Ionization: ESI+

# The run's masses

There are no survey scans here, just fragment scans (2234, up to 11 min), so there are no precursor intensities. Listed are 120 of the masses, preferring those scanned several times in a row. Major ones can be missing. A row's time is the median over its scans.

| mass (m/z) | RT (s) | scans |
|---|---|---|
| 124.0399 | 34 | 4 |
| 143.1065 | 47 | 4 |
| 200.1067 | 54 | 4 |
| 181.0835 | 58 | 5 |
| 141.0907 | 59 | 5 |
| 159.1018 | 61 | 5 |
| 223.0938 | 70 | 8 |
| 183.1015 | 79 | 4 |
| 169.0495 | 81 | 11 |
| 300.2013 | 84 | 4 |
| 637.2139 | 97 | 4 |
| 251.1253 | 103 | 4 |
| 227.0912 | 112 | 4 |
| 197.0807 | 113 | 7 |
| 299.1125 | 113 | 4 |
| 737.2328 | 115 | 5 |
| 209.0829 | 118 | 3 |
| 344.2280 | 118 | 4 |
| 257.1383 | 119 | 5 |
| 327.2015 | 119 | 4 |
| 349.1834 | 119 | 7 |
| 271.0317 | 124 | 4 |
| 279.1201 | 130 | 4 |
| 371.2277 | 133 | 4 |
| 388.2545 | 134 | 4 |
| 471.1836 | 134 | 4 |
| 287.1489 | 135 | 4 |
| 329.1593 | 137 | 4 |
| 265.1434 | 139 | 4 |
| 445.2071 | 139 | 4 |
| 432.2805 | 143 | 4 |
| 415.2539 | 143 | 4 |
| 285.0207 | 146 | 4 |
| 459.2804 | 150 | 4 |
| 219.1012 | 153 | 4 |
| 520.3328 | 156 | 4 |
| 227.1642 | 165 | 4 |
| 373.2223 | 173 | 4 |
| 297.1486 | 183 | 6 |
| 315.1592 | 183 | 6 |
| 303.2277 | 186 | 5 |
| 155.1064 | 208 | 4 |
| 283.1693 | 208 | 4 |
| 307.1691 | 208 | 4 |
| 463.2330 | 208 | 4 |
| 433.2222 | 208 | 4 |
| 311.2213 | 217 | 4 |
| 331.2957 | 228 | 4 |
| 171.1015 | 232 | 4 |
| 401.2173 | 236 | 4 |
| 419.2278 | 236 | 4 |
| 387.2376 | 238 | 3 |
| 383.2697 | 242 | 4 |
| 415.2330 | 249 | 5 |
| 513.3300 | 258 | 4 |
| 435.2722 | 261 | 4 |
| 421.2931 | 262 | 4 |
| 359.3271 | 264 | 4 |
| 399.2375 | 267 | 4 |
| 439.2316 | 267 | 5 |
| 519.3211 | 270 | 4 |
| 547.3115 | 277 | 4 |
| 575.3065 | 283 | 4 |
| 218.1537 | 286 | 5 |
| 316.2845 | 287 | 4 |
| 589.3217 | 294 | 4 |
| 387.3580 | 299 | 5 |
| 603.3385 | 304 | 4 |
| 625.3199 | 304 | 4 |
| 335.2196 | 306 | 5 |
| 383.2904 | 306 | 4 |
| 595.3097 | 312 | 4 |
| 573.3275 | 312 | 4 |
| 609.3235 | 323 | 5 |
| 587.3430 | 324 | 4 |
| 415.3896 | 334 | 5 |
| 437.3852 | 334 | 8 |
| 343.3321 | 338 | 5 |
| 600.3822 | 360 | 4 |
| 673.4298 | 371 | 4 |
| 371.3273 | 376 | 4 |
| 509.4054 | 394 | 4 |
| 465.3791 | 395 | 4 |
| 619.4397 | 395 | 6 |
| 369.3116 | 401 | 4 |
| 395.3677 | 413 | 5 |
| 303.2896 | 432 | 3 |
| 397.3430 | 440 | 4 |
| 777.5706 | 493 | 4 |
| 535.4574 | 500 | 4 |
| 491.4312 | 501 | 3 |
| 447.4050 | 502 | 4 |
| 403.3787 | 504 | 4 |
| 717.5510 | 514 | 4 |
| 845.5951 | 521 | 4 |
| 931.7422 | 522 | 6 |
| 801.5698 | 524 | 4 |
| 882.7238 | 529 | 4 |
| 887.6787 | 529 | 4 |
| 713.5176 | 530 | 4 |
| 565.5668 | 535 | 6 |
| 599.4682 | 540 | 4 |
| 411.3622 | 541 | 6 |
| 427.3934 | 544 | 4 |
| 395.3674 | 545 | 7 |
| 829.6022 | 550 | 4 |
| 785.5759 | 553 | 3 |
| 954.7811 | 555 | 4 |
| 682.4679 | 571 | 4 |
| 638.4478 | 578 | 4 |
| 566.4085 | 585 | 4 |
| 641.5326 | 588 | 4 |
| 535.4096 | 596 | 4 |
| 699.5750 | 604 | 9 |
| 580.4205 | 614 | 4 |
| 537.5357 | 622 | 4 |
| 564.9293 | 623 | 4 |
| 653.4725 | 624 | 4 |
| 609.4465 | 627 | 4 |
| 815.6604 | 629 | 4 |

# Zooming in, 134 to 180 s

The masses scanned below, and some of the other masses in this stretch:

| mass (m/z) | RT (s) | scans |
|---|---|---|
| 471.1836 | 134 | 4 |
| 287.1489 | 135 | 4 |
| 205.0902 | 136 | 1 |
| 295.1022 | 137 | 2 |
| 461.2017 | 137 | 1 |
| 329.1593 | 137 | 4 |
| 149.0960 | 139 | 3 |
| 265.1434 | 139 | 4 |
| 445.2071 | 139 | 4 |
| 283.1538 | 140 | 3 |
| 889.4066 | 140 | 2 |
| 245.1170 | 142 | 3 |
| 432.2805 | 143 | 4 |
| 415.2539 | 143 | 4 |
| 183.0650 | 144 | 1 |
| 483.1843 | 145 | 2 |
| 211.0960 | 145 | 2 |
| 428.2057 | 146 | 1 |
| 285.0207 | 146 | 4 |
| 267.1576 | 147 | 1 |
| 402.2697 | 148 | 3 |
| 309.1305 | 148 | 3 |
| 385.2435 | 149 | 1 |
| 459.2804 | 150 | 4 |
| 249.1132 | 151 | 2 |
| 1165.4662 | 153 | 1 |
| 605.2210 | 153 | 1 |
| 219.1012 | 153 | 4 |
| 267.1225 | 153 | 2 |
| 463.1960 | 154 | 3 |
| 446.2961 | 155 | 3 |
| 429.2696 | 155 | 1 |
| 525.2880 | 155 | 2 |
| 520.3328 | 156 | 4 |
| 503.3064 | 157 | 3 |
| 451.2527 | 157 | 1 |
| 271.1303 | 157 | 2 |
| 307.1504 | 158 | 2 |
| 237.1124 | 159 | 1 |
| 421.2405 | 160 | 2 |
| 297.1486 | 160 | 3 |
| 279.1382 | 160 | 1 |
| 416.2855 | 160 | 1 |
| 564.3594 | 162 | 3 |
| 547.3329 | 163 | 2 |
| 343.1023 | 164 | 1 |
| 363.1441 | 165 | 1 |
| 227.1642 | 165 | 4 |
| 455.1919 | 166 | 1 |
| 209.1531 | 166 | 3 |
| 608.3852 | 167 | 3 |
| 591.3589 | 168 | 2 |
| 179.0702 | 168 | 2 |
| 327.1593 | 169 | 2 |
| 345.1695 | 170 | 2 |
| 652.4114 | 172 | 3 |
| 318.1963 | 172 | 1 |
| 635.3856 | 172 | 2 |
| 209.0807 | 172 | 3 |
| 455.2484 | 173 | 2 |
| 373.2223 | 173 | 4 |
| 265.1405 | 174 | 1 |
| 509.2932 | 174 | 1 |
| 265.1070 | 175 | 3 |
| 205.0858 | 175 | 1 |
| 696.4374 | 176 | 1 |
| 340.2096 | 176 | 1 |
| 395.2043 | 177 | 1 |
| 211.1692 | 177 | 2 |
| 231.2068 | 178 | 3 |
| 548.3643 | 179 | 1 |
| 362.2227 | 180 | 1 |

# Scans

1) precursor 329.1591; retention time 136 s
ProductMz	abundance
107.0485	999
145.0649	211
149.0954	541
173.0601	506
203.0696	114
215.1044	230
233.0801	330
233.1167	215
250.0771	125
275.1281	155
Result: Ion C16H25O7+, likely [M+H]+ of C16H24O7; structure open. Confidence 0.99.
Possible structures for C16H24O7 [M+H]+ (probability): 47% Rhododendrin, CC(CCc1ccc(O)cc1)OC1OC(CO)C(O)C(O)C1O | 10% CC(O)CCc1ccc(OC2OC(CO)C(O)C(O)C2O)cc1 | 43% other
Fragment ions: 275.1281 C16H19O4+ | 233.1167 C14H17O3+ | 233.0801 C13H13O4+ | 173.0601 C11H9O2+ | 149.0954 C10H13O+ | 145.0649 C10H9O+ | 107.0485 C7H7O+

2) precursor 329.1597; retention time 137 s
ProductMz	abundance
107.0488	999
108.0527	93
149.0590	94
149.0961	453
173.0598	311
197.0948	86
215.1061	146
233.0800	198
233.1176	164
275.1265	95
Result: Ion C16H25O7+, likely [M+H]+ of C16H24O7; structure open. Confidence 0.99.
Possible structures for C16H24O7 [M+H]+ (probability): 47% Rhododendrin, CC(CCc1ccc(O)cc1)OC1OC(CO)C(O)C(O)C1O | 10% CC(O)CCc1ccc(OC2OC(CO)C(O)C(O)C2O)cc1 | 43% other
Fragment ions: 275.1265 C16H19O4+ | 233.1176 C14H17O3+ | 233.0800 C13H13O4+ | 215.1061 C14H15O2+ | 173.0598 C11H9O2+ | 149.0961 C10H13O+ | 149.0590 C9H9O2+ | 107.0488 C7H7O+

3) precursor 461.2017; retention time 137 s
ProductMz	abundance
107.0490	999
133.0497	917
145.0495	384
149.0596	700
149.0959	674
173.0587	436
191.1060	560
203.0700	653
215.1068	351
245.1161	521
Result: Formula C21H32O11, ion [M+H]+. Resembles 4-(4-Hydroxyphenyl)-2-butanyl 6-O-[(4xi)-alpha-L-threo-pentofuranosyl]-beta-D-glucopyranoside (CC(CCc1ccc(O)cc1)OC1OC(COC2OC(CO)C(O)C2O)C(O)C(O)C1O) but not peak for peak; possibly an isomer. Class: Lipids and lipid-like molecules > Fatty Acyls.
Fragment ions: 245.1161 C15H17O3+ | 215.1068 C14H15O2+ | 203.0700 C12H11O3+ | 191.1060 C12H15O2+ | 173.0587 C11H9O2+ | 149.0959 C10H13O+ | 149.0596 C9H9O2+ | 133.0497 C5H9O4+ | 107.0490 C7H7O+

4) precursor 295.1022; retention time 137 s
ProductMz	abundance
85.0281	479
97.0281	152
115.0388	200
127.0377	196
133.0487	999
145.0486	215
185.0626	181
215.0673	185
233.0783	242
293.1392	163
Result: Ion C11H19O9+, likely [M+H]+ of C11H18O9; structure open. Confidence 0.75.
Fragment ions: 145.0486 C6H9O4+ | 133.0487 C5H9O4+ | 115.0388 C5H7O3+ | 97.0281 C5H5O2+ | 85.0281 C4H5O2+

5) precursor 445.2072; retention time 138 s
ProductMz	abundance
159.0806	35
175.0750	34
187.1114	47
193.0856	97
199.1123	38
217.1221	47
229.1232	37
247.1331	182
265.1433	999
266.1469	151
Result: Level 2: C21H32O10 | [M+H]+ | C1(O)C(OC2CC3(C)COC(C)(C2)C3(O)C=CC(C)=CC(=O)O)OC(CO)C(O)C1O Isomers are not excluded. (Prenol lipids).
Fragment ions: 265.1433 C15H21O4+ | 247.1331 C15H19O3+ | 217.1221 C14H17O2+ | 199.1123 C14H15O+ | 193.0856 C11H13O3+ | 187.1114 C13H15O+ | 175.0750 C11H11O2+ | 159.0806 C11H11O+

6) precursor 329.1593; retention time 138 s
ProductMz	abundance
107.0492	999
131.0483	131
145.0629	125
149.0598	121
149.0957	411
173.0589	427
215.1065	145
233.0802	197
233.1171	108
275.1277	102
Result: Ion C16H25O7+, likely [M+H]+ of C16H24O7; structure open. Confidence 1.00.
Possible structures for C16H24O7 [M+H]+ (probability): 47% Rhododendrin, CC(CCc1ccc(O)cc1)OC1OC(CO)C(O)C(O)C1O | 10% CC(O)CCc1ccc(OC2OC(CO)C(O)C(O)C2O)cc1 | 43% other
Fragment ions: 275.1277 C16H19O4+ | 233.1171 C14H17O3+ | 233.0802 C13H13O4+ | 215.1065 C14H15O2+ | 173.0589 C11H9O2+ | 149.0957 C10H13O+ | 149.0598 C9H9O2+ | 131.0483 C9H7O+ | 107.0492 C7H7O+

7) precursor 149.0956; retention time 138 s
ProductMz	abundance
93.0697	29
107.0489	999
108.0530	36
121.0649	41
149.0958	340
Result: Ion formula C10H13O+; adduct and structure open. Confidence 1.00.
Fragment ions: 149.0958 C10H13O+ precursor | 121.0649 C8H9O+ | 107.0489 C7H7O+

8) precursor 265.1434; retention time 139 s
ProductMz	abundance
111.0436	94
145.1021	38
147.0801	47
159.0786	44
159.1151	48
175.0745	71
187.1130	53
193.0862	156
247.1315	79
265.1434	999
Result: Ion formula C15H21O4+; adduct and structure open. Confidence 1.00.
Fragment ions: 265.1434 C15H21O4+ precursor | 247.1315 C15H19O3+ | 193.0862 C11H13O3+ | 175.0745 C11H11O2+ | 147.0801 C10H11O+ | 111.0436 C6H7O2+

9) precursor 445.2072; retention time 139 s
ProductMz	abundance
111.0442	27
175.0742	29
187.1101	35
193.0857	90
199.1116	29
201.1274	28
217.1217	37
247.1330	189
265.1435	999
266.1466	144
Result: [M+H]+ of C21H32O10; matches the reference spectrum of CC(C=CC1(O)C2(C)COC1(C)CC(OC1OC(CO)C(O)C(O)C1O)C2)=CC(=O)O. Isomers are not excluded. Compound class: Lipids and lipid-like molecules / Prenol lipids.
Fragment ions: 265.1435 C15H21O4+ | 247.1330 C15H19O3+ | 217.1217 C14H17O2+ | 201.1274 C14H17O+ | 199.1116 C14H15O+ | 193.0857 C11H13O3+ | 175.0742 C11H11O2+ | 111.0442 C6H7O2+

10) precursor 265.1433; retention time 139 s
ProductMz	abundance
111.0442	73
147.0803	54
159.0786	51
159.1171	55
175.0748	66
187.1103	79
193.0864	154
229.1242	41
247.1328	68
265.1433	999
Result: Ion formula C15H21O4+; adduct and structure open. Confidence 1.00.
Fragment ions: 265.1433 C15H21O4+ precursor | 247.1328 C15H19O3+ | 193.0864 C11H13O3+ | 175.0748 C11H11O2+ | 159.1171 C12H15+ | 147.0803 C10H11O+ | 111.0442 C6H7O2+

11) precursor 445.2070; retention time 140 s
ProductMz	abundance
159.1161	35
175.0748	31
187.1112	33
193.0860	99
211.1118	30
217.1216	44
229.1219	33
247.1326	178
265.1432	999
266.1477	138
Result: Level 2: C21H32O10 | [M+H]+ | CC(C=CC1(O)C2(C)COC1(C)CC(OC1OC(CO)C(O)C(O)C1O)C2)=CC(=O)O A positional isomer or stereoisomer could give the same spectrum. (Lipids and lipid-like molecules / Prenol lipids).
Fragment ions: 265.1432 C15H21O4+ | 247.1326 C15H19O3+ | 229.1219 C15H17O2+ | 217.1216 C14H17O2+ | 211.1118 C15H15O+ | 193.0860 C11H13O3+ | 187.1112 C13H15O+ | 175.0748 C11H11O2+ | 159.1161 C12H15+

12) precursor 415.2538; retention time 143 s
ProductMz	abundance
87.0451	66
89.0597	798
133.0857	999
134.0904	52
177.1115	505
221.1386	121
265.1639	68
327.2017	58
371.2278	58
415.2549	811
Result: [M+H]+ of Nonaethylene glycol (C18H38O10); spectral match. OCCOCCOCCOCCOCCOCCOCCOCCOCCO. Belongs to Organooxygen compounds.
Fragment ions: 415.2549 C18H39O10+ precursor | 371.2278 C16H35O9+ | 327.2017 C14H31O8+ | 265.1639 C12H25O6+ | 221.1386 C10H21O5+ | 133.0857 C6H13O3+ | 89.0597 C4H9O2+

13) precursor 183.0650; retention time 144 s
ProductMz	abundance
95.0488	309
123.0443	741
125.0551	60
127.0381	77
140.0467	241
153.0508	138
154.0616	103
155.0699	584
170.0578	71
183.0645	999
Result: Ion formula C9H11O4+; adduct and structure open. Confidence 1.00. Likely class: Phenols.
Fragment ions: 183.0645 C9H11O4+ precursor | 155.0699 C8H11O3+ | 154.0616 C8H10O3+• | 140.0467 C7H8O3+• | 127.0381 C6H7O3+ | 123.0443 C7H7O2+ | 95.0488 C6H7O+

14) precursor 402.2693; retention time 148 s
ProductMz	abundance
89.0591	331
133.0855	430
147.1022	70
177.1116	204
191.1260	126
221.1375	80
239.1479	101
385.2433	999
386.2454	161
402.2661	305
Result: Ion C17H40NO9+, likely [M+NH4]+ of C17H36O9; structure open. Confidence 0.94. Likely class: Organooxygen compounds.
Possible structures for C17H36O9 [M+NH4]+ (probability): 15% CC(O)COCCOCCOCCOCCOCCOCCOCCO | 10% COCCOCCOCCOCCOCCOCCOCCOCCO | 9% OCCCOCCOCCOCCOCCOCCOCCOCCO (in silico) | 66% other
Fragment ions: 402.2661 C17H40NO9+ precursor | 385.2433 C17H37O9+ | 239.1479 C10H23O6+ | 221.1375 C10H21O5+ | 147.1022 C7H15O3+ | 133.0855 C6H13O3+ | 89.0591 C4H9O2+

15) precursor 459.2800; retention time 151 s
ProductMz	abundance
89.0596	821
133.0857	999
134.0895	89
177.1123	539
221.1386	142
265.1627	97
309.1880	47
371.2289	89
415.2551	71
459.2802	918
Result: C20H42O11, seen as [M+H]+. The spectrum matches decaethylene glycol, OCCOCCOCCOCCOCCOCCOCCOCCOCCOCCO (MSI level 2). A positional isomer or stereoisomer could give the same spectrum. (Organic oxygen compounds / Organooxygen compounds).
Fragment ions: 459.2802 C20H43O11+ precursor | 415.2551 C18H39O10+ | 221.1386 C10H21O5+ | 133.0857 C6H13O3+ | 89.0596 C4H9O2+

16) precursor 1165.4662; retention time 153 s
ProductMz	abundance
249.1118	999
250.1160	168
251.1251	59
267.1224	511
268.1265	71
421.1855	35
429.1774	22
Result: Ion formula C56H77O26+; adduct and structure open. Confidence 1.00. Likely class: Lignan glycosides.
Fragment ions: 267.1224 C14H19O5+ | 249.1118 C14H17O4+

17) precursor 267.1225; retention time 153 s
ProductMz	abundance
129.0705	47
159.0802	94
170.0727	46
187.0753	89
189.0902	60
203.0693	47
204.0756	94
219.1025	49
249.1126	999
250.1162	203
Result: Ion C14H19O5+, likely [M+H]+ of C14H18O5; structure open. Confidence 0.92.
Fragment ions: 249.1126 C14H17O4+ | 203.0693 C12H11O3+ | 189.0902 C12H13O2+ | 187.0753 C12H11O2+ | 159.0802 C11H11O+ | 129.0705 C10H9+

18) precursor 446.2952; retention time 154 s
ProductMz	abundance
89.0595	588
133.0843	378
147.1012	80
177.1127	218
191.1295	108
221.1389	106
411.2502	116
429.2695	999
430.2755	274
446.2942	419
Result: Ion C19H44NO10+, likely [M+NH4]+ of C19H40O10; structure open. Confidence 0.93. Likely class: Organooxygen compounds.
Possible structures for C19H40O10 [M+NH4]+ (probability): 24% CC(O)COCCOCCOCCOCCOCCOCCOCCOCCO | 9% nonaethylene glycol monomethyl ether, COCCOCCOCCOCCOCCOCCOCCOCCOCCO | 5% OCCCOCCOCCOCCOCCOCCOCCOCCOCCO (in silico) | 62% other
Fragment ions: 446.2942 C19H44NO10+ precursor | 429.2695 C19H41O10+ | 221.1389 C10H21O5+ | 191.1295 C12H17NO+• | 147.1012 C7H15O3+ | 89.0595 C4H9O2+

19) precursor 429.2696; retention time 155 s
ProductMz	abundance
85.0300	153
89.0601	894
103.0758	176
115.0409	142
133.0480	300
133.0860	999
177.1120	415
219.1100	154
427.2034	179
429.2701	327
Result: Appears at about the same time as scan 18, and together they fit one molecule, C19H40O10, as [M+NH4]+ there and [M+H]+ here. That would make the ion C19H41O10+.
Fragment ions: 429.2701 C19H41O10+ precursor | 133.0860 C6H13O3+ | 103.0758 C5H11O2+ | 89.0601 C4H9O2+

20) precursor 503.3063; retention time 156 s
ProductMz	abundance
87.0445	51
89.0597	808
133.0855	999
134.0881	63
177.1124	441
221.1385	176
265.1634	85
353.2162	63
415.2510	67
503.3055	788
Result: [M+H]+ of undecaethylene glycol (C22H46O12); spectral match. C(COCCOCCOCCOCCOCCOCCOCCOCCO)OCCOCCO. Compound class: Organic oxygen compounds / Organooxygen compounds.
Fragment ions: 503.3055 C22H47O12+ precursor | 265.1634 C12H25O6+ | 221.1385 C10H21O5+ | 133.0855 C6H13O3+ | 89.0597 C4H9O2+ | 87.0445 C4H7O2+

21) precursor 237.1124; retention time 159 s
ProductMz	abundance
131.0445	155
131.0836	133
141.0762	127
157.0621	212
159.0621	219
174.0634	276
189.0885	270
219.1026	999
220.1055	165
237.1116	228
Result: Ion formula probably C13H17O4+. Some main peaks are unassigned, so the spectrum may be mixed.

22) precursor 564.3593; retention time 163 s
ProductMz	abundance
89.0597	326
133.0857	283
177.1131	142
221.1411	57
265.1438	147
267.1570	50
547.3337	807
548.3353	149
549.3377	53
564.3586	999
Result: C24H50O13, [M+NH4]+: dodecaethylene glycol or an isomer (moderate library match). OCCOCCOCCOCCOCCOCCOCCOCCOCCOCCOCCOCCO. Class: Organic oxygen compounds / Organooxygen compounds.
Fragment ions: 564.3586 C24H54NO13+ precursor | 547.3337 C24H51O13+ | 133.0857 C6H13O3+ | 89.0597 C4H9O2+

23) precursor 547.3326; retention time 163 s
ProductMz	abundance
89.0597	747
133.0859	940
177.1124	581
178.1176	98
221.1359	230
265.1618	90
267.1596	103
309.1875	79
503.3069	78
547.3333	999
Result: Elutes with scan 22, and the two masses fit one molecule, C24H50O13, as [M+NH4]+ there and [M+H]+ here. That would make the ion C24H51O13+.
Fragment ions: 547.3333 C24H51O13+ precursor | 503.3069 C22H47O12+ | 267.1596 C15H23O4+ | 133.0859 C6H13O3+ | 89.0597 C4H9O2+

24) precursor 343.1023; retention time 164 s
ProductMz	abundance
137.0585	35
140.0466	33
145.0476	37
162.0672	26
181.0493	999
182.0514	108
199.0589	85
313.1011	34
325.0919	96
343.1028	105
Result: Ion formula C15H19O9+; adduct and structure open. Confidence 0.99.
Fragment ions: 343.1028 C15H19O9+ precursor | 325.0919 C15H17O8+ | 199.0589 C9H11O5+ | 181.0493 C9H9O4+

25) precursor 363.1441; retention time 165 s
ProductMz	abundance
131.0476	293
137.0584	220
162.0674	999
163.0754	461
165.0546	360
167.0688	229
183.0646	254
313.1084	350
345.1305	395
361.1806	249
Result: Ion formula C19H23O7+; adduct and structure open. A better scan would help confirm this.

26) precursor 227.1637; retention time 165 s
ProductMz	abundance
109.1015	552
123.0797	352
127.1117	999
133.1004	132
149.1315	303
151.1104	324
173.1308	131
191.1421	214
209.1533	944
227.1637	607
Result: Ion formula C13H23O3+; adduct and structure open. Confidence 1.00.
Fragment ions: 227.1637 C13H23O3+ precursor | 209.1533 C13H21O2+ | 191.1421 C13H19O+ | 149.1315 C11H17+ | 133.1004 C10H13+ | 127.1117 C8H15O+ | 123.0797 C8H11O+ | 109.1015 C8H13+

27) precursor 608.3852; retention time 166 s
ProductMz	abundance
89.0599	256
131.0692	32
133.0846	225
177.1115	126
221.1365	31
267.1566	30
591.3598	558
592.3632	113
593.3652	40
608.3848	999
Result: Best structure, with high confidence: HO-PEG13-OH, OCCOCCOCCOCCOCCOCCOCCOCCOCCOCCOCCOCCOCCO (C26H54O14, [M+NH4]+). A better scan would help confirm this. Confidence 0.93.
Possible structures for C26H54O14 [M+NH4]+ (probability): 93% HO-PEG13-OH, OCCOCCOCCOCCOCCOCCOCCOCCOCCOCCOCCOCCOCCO | 7% other
Fragment ions: 608.3848 C26H58NO14+ precursor | 591.3598 C26H55O14+ | 131.0692 C6H11O3+ | 89.0599 C4H9O2+

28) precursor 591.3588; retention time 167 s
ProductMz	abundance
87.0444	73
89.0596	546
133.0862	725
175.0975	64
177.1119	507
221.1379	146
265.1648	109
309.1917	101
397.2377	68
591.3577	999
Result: Elutes with scan 27, and the two masses fit one molecule, C26H54O14, as [M+NH4]+ there and [M+H]+ here. Formula C26H54O14, ion [M+H]+. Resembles HO-PEG13-OH (OCCOCCOCCOCCOCCOCCOCCOCCOCCOCCOCCOCCOCCO) but not peak for peak; possibly an isomer.
Fragment ions: 591.3577 C26H55O14+ precursor | 265.1648 C12H25O6+ | 221.1379 C10H21O5+ | 133.0862 C6H13O3+ | 89.0596 C4H9O2+ | 87.0444 C4H7O2+

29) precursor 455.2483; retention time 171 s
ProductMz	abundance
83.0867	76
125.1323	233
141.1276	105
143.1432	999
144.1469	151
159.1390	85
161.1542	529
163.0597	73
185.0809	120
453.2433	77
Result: Ion C20H39O11+, likely [M+H]+ of C20H38O11; structure open. Confidence 0.87. Likely class: Fatty Acyls.
Fragment ions: 185.0809 C9H13O4+ | 163.0597 C6H11O5+ | 161.1542 C9H21O2+ | 143.1432 C9H19O+ | 141.1276 C9H17O+ | 125.1323 C9H17+

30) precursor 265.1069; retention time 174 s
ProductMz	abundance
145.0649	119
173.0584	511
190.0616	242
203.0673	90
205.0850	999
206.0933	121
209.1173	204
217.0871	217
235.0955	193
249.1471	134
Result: Ion formula C14H17O5+; adduct and structure open. A better scan would help confirm this. Confidence 0.96.
Fragment ions: 235.0955 C13H15O4+ | 209.1173 C12H17O3+ | 206.0933 C12H14O3+• | 205.0850 C12H13O3+ | 190.0616 C11H10O3+• | 145.0649 C10H9O+

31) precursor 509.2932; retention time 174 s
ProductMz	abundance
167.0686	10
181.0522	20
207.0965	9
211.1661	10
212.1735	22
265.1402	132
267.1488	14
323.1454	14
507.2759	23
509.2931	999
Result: Ion C22H46NaO11+, likely [M+Na]+ of C22H46O11; structure open. Another ion of the same compound would help confirm this. Confidence 0.73.
Fragment ions: 509.2931 C22H46NaO11+ precursor | 211.1661 C11H24NaO2+

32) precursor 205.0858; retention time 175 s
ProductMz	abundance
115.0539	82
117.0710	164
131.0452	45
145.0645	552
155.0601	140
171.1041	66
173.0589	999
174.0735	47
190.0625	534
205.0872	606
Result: Ion C12H13O3+, likely [M+H]+ of C12H12O3; structure open. Confidence 0.73. Likely class: Naphthalenes. A better scan would help confirm this.
Fragment ions: 205.0872 C12H13O3+ precursor | 190.0625 C11H10O3+• | 173.0589 C11H9O2+ | 145.0645 C10H9O+ | 115.0539 C9H7+

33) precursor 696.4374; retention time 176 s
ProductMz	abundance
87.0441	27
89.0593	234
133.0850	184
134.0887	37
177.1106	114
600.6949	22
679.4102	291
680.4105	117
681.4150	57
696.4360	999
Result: [M+NH4]+ of C30H62O16; probably HO-PEG15-OH, OCCOCCOCCOCCOCCOCCOCCOCCOCCOCCOCCOCCOCCOCCOCCO or a near isomer. Confidence 0.76. Likely class: Organooxygen compounds.
Possible structures for C30H62O16 [M+NH4]+ (probability): 34% HO-PEG15-OH, OCCOCCOCCOCCOCCOCCOCCOCCOCCOCCOCCOCCOCCOCCOCCO | 66% other
Fragment ions: 696.4360 C30H66NO16+ precursor | 679.4102 C30H63O16+ | 133.0850 C6H13O3+ | 89.0593 C4H9O2+ | 87.0441 C4H7O2+

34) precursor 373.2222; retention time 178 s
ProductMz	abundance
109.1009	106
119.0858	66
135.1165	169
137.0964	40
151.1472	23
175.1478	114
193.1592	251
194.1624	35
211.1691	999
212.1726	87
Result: Tentatively CC1=C(CCC(C)OC2OC(CO)C(O)C(O)C2O)C(C)(C)CC(=O)C1 or a related isomer (C19H32O7, [M+H]+). Confidence 0.56. Likely class: Fatty Acyls.
Fragment ions: 211.1691 C13H23O2+ | 193.1592 C13H21O+ | 175.1478 C13H19+ | 137.0964 C9H13O+ | 135.1165 C10H15+ | 119.0858 C9H11+ | 109.1009 C8H13+

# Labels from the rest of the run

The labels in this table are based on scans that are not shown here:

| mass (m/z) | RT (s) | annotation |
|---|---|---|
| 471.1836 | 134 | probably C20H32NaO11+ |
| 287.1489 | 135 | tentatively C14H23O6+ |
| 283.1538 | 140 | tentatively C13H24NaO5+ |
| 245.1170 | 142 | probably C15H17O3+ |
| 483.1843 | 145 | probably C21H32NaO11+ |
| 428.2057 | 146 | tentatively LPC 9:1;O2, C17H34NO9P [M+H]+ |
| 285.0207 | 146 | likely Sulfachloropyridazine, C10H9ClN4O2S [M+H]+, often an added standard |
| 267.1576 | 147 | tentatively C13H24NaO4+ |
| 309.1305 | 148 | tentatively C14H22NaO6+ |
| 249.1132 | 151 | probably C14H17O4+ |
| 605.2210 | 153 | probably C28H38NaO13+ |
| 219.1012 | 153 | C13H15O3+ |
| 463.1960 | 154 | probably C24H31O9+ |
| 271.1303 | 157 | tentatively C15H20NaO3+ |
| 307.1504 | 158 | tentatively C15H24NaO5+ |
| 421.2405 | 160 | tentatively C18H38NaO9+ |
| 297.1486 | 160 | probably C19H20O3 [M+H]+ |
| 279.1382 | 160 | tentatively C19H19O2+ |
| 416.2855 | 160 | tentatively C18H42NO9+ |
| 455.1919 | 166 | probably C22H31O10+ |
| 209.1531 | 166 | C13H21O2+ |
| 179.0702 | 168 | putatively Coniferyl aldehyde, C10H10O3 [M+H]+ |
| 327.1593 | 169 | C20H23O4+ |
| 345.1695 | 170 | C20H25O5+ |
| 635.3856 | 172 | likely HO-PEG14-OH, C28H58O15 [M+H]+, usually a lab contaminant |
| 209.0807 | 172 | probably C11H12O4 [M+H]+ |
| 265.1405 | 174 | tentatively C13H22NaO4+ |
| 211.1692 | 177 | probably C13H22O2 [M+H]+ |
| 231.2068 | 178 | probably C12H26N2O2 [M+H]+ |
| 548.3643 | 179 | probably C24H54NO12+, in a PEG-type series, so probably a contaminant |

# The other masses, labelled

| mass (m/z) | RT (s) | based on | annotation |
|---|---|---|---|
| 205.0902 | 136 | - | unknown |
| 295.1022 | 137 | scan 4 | probably C11H18O9 [M+H]+ |
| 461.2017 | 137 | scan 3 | tentatively 4-(4-Hydroxyphenyl)-2-butanyl 6-O-[(4xi)-alpha-L-threo-pentofuranosyl]-beta-D-glucopyranoside or an isomer, C21H32O11 [M+H]+ |
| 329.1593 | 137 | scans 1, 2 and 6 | probably C16H24O7 [M+H]+ |
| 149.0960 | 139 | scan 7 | C10H13O+ |
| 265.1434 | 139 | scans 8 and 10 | C15H21O4+ |
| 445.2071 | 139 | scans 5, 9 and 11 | putatively CC(C=CC1(O)C2(C)COC1(C)CC(OC1OC(CO)C(O)C(O)C1O)C2)=CC(=O)O or an isomer, C21H32O10 [M+H]+ |
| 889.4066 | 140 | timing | probably [2M+H]+ of the molecule that gives 445.2071 (C21H32O10) |
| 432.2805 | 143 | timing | probably [M+NH4]+ of the molecule that gives 415.2539 (putatively Nonaethylene glycol), usually a lab contaminant |
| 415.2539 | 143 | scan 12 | putatively Nonaethylene glycol, C18H38O10 [M+H]+, usually a lab contaminant |
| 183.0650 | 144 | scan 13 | C9H11O4+ |
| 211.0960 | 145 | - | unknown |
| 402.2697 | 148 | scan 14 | probably C17H36O9 [M+NH4]+ |
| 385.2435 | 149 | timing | probably [M+H]+ of the molecule that gives 402.2697 (C17H36O9) |
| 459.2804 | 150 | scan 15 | putatively decaethylene glycol, C20H42O11 [M+H]+, usually a lab contaminant |
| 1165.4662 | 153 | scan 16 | C56H77O26+ |
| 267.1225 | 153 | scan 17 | probably C14H18O5 [M+H]+ |
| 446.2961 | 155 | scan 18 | probably C19H40O10 [M+NH4]+ |
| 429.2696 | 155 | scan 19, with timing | probably [M+H]+ of the molecule that gives 446.2961 (C19H40O10) |
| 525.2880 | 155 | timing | probably [M+Na]+ of the molecule that gives 503.3064 (putatively undecaethylene glycol), usually a lab contaminant |
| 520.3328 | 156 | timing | probably [M+NH4]+ of the molecule that gives 503.3064 (putatively undecaethylene glycol), usually a lab contaminant |
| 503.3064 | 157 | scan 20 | putatively undecaethylene glycol, C22H46O12 [M+H]+, usually a lab contaminant |
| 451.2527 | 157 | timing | probably [M+Na]+ of the molecule that gives 446.2961 (C19H40O10) |
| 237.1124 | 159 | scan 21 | tentatively C13H17O4+ (the spectrum may be mixed) |
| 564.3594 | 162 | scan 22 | tentatively dodecaethylene glycol or an isomer, C24H50O13 [M+NH4]+, usually a lab contaminant |
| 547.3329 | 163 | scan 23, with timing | probably [M+H]+ of the molecule that gives 564.3594 (tentatively dodecaethylene glycol or an isomer), usually a lab contaminant |
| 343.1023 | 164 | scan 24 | C15H19O9+ |
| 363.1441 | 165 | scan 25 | probably C19H23O7+ |
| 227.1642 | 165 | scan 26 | C13H23O3+ |
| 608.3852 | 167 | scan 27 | likely HO-PEG13-OH, C26H54O14 [M+NH4]+, usually a lab contaminant |
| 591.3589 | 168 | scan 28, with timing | probably [M+H]+ of the molecule that gives 608.3852 (likely HO-PEG13-OH), usually a lab contaminant |
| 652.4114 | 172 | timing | probably [M+NH4]+ of the molecule that gives 635.3856 (likely HO-PEG14-OH), usually a lab contaminant |
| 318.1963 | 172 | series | likely a PEG-type polymer or detergent, in a series with steps of C2H4O |
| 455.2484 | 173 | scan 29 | probably C20H38O11 [M+H]+ |
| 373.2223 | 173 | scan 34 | tentatively CC1=C(CCC(C)OC2OC(CO)C(O)C(O)C2O)C(C)(C)CC(=O)C1 or an isomer, C19H32O7 [M+H]+ |
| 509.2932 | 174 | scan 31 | probably C22H46O11 [M+Na]+ |
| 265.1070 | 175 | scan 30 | probably C14H17O5+ |
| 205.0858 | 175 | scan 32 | probably C12H12O3 [M+H]+ |
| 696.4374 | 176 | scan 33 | likely HO-PEG15-OH or an isomer, C30H62O16 [M+NH4]+, usually a lab contaminant |
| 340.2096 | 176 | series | likely a PEG-type polymer or detergent, in a series with steps of C2H4O |
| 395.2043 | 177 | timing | probably [M+Na]+ of the molecule that gives 373.2223 (C19H32O7) |
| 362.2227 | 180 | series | likely a PEG-type polymer or detergent, in a series with steps of C2H4O |

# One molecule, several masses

- At 139 s, 2 masses probably come from one molecule, putatively CC(C=CC1(O)C2(C)COC1(C)CC(OC1OC(CO)C(O)C(O)C1O)C2)=CC(=O)O or an isomer (C21H32O10): 445.2071 [M+H]+ and 889.4066 [2M+H]+.
- At 143 s, 2 masses probably come from one molecule, putatively Nonaethylene glycol (C18H38O10), usually a lab contaminant: 415.2539 [M+H]+ and 432.2805 [M+NH4]+.
- At 148 s, 2 masses probably come from one molecule, C17H36O9: 402.2697 [M+NH4]+ and 385.2435 [M+H]+.
- At 155 s, 3 masses probably come from one molecule, C19H40O10: 446.2961 [M+NH4]+, 429.2696 [M+H]+ and 451.2527 [M+Na]+.
- At 157 s, 3 masses probably come from one molecule, putatively undecaethylene glycol (C22H46O12), usually a lab contaminant: 503.3064 [M+H]+, 525.2880 [M+Na]+ and 520.3328 [M+NH4]+.
- At 162 s, 2 masses probably come from one molecule, tentatively dodecaethylene glycol or an isomer (C24H50O13), usually a lab contaminant: 564.3594 [M+NH4]+ and 547.3329 [M+H]+.
- At 167 s, 2 masses probably come from one molecule, likely HO-PEG13-OH (C26H54O14), usually a lab contaminant: 608.3852 [M+NH4]+ and 591.3589 [M+H]+.
- At 172 s, 2 masses probably come from one molecule, likely HO-PEG14-OH (C28H58O15), usually a lab contaminant: 635.3856 [M+H]+ and 652.4114 [M+NH4]+.
- At 173 s, 2 masses probably come from one molecule, tentatively CC1=C(CCC(C)OC2OC(CO)C(O)C(O)C2O)C(C)(C)CC(=O)C1 or an isomer (C19H32O7): 373.2223 [M+H]+ and 395.2043 [M+Na]+.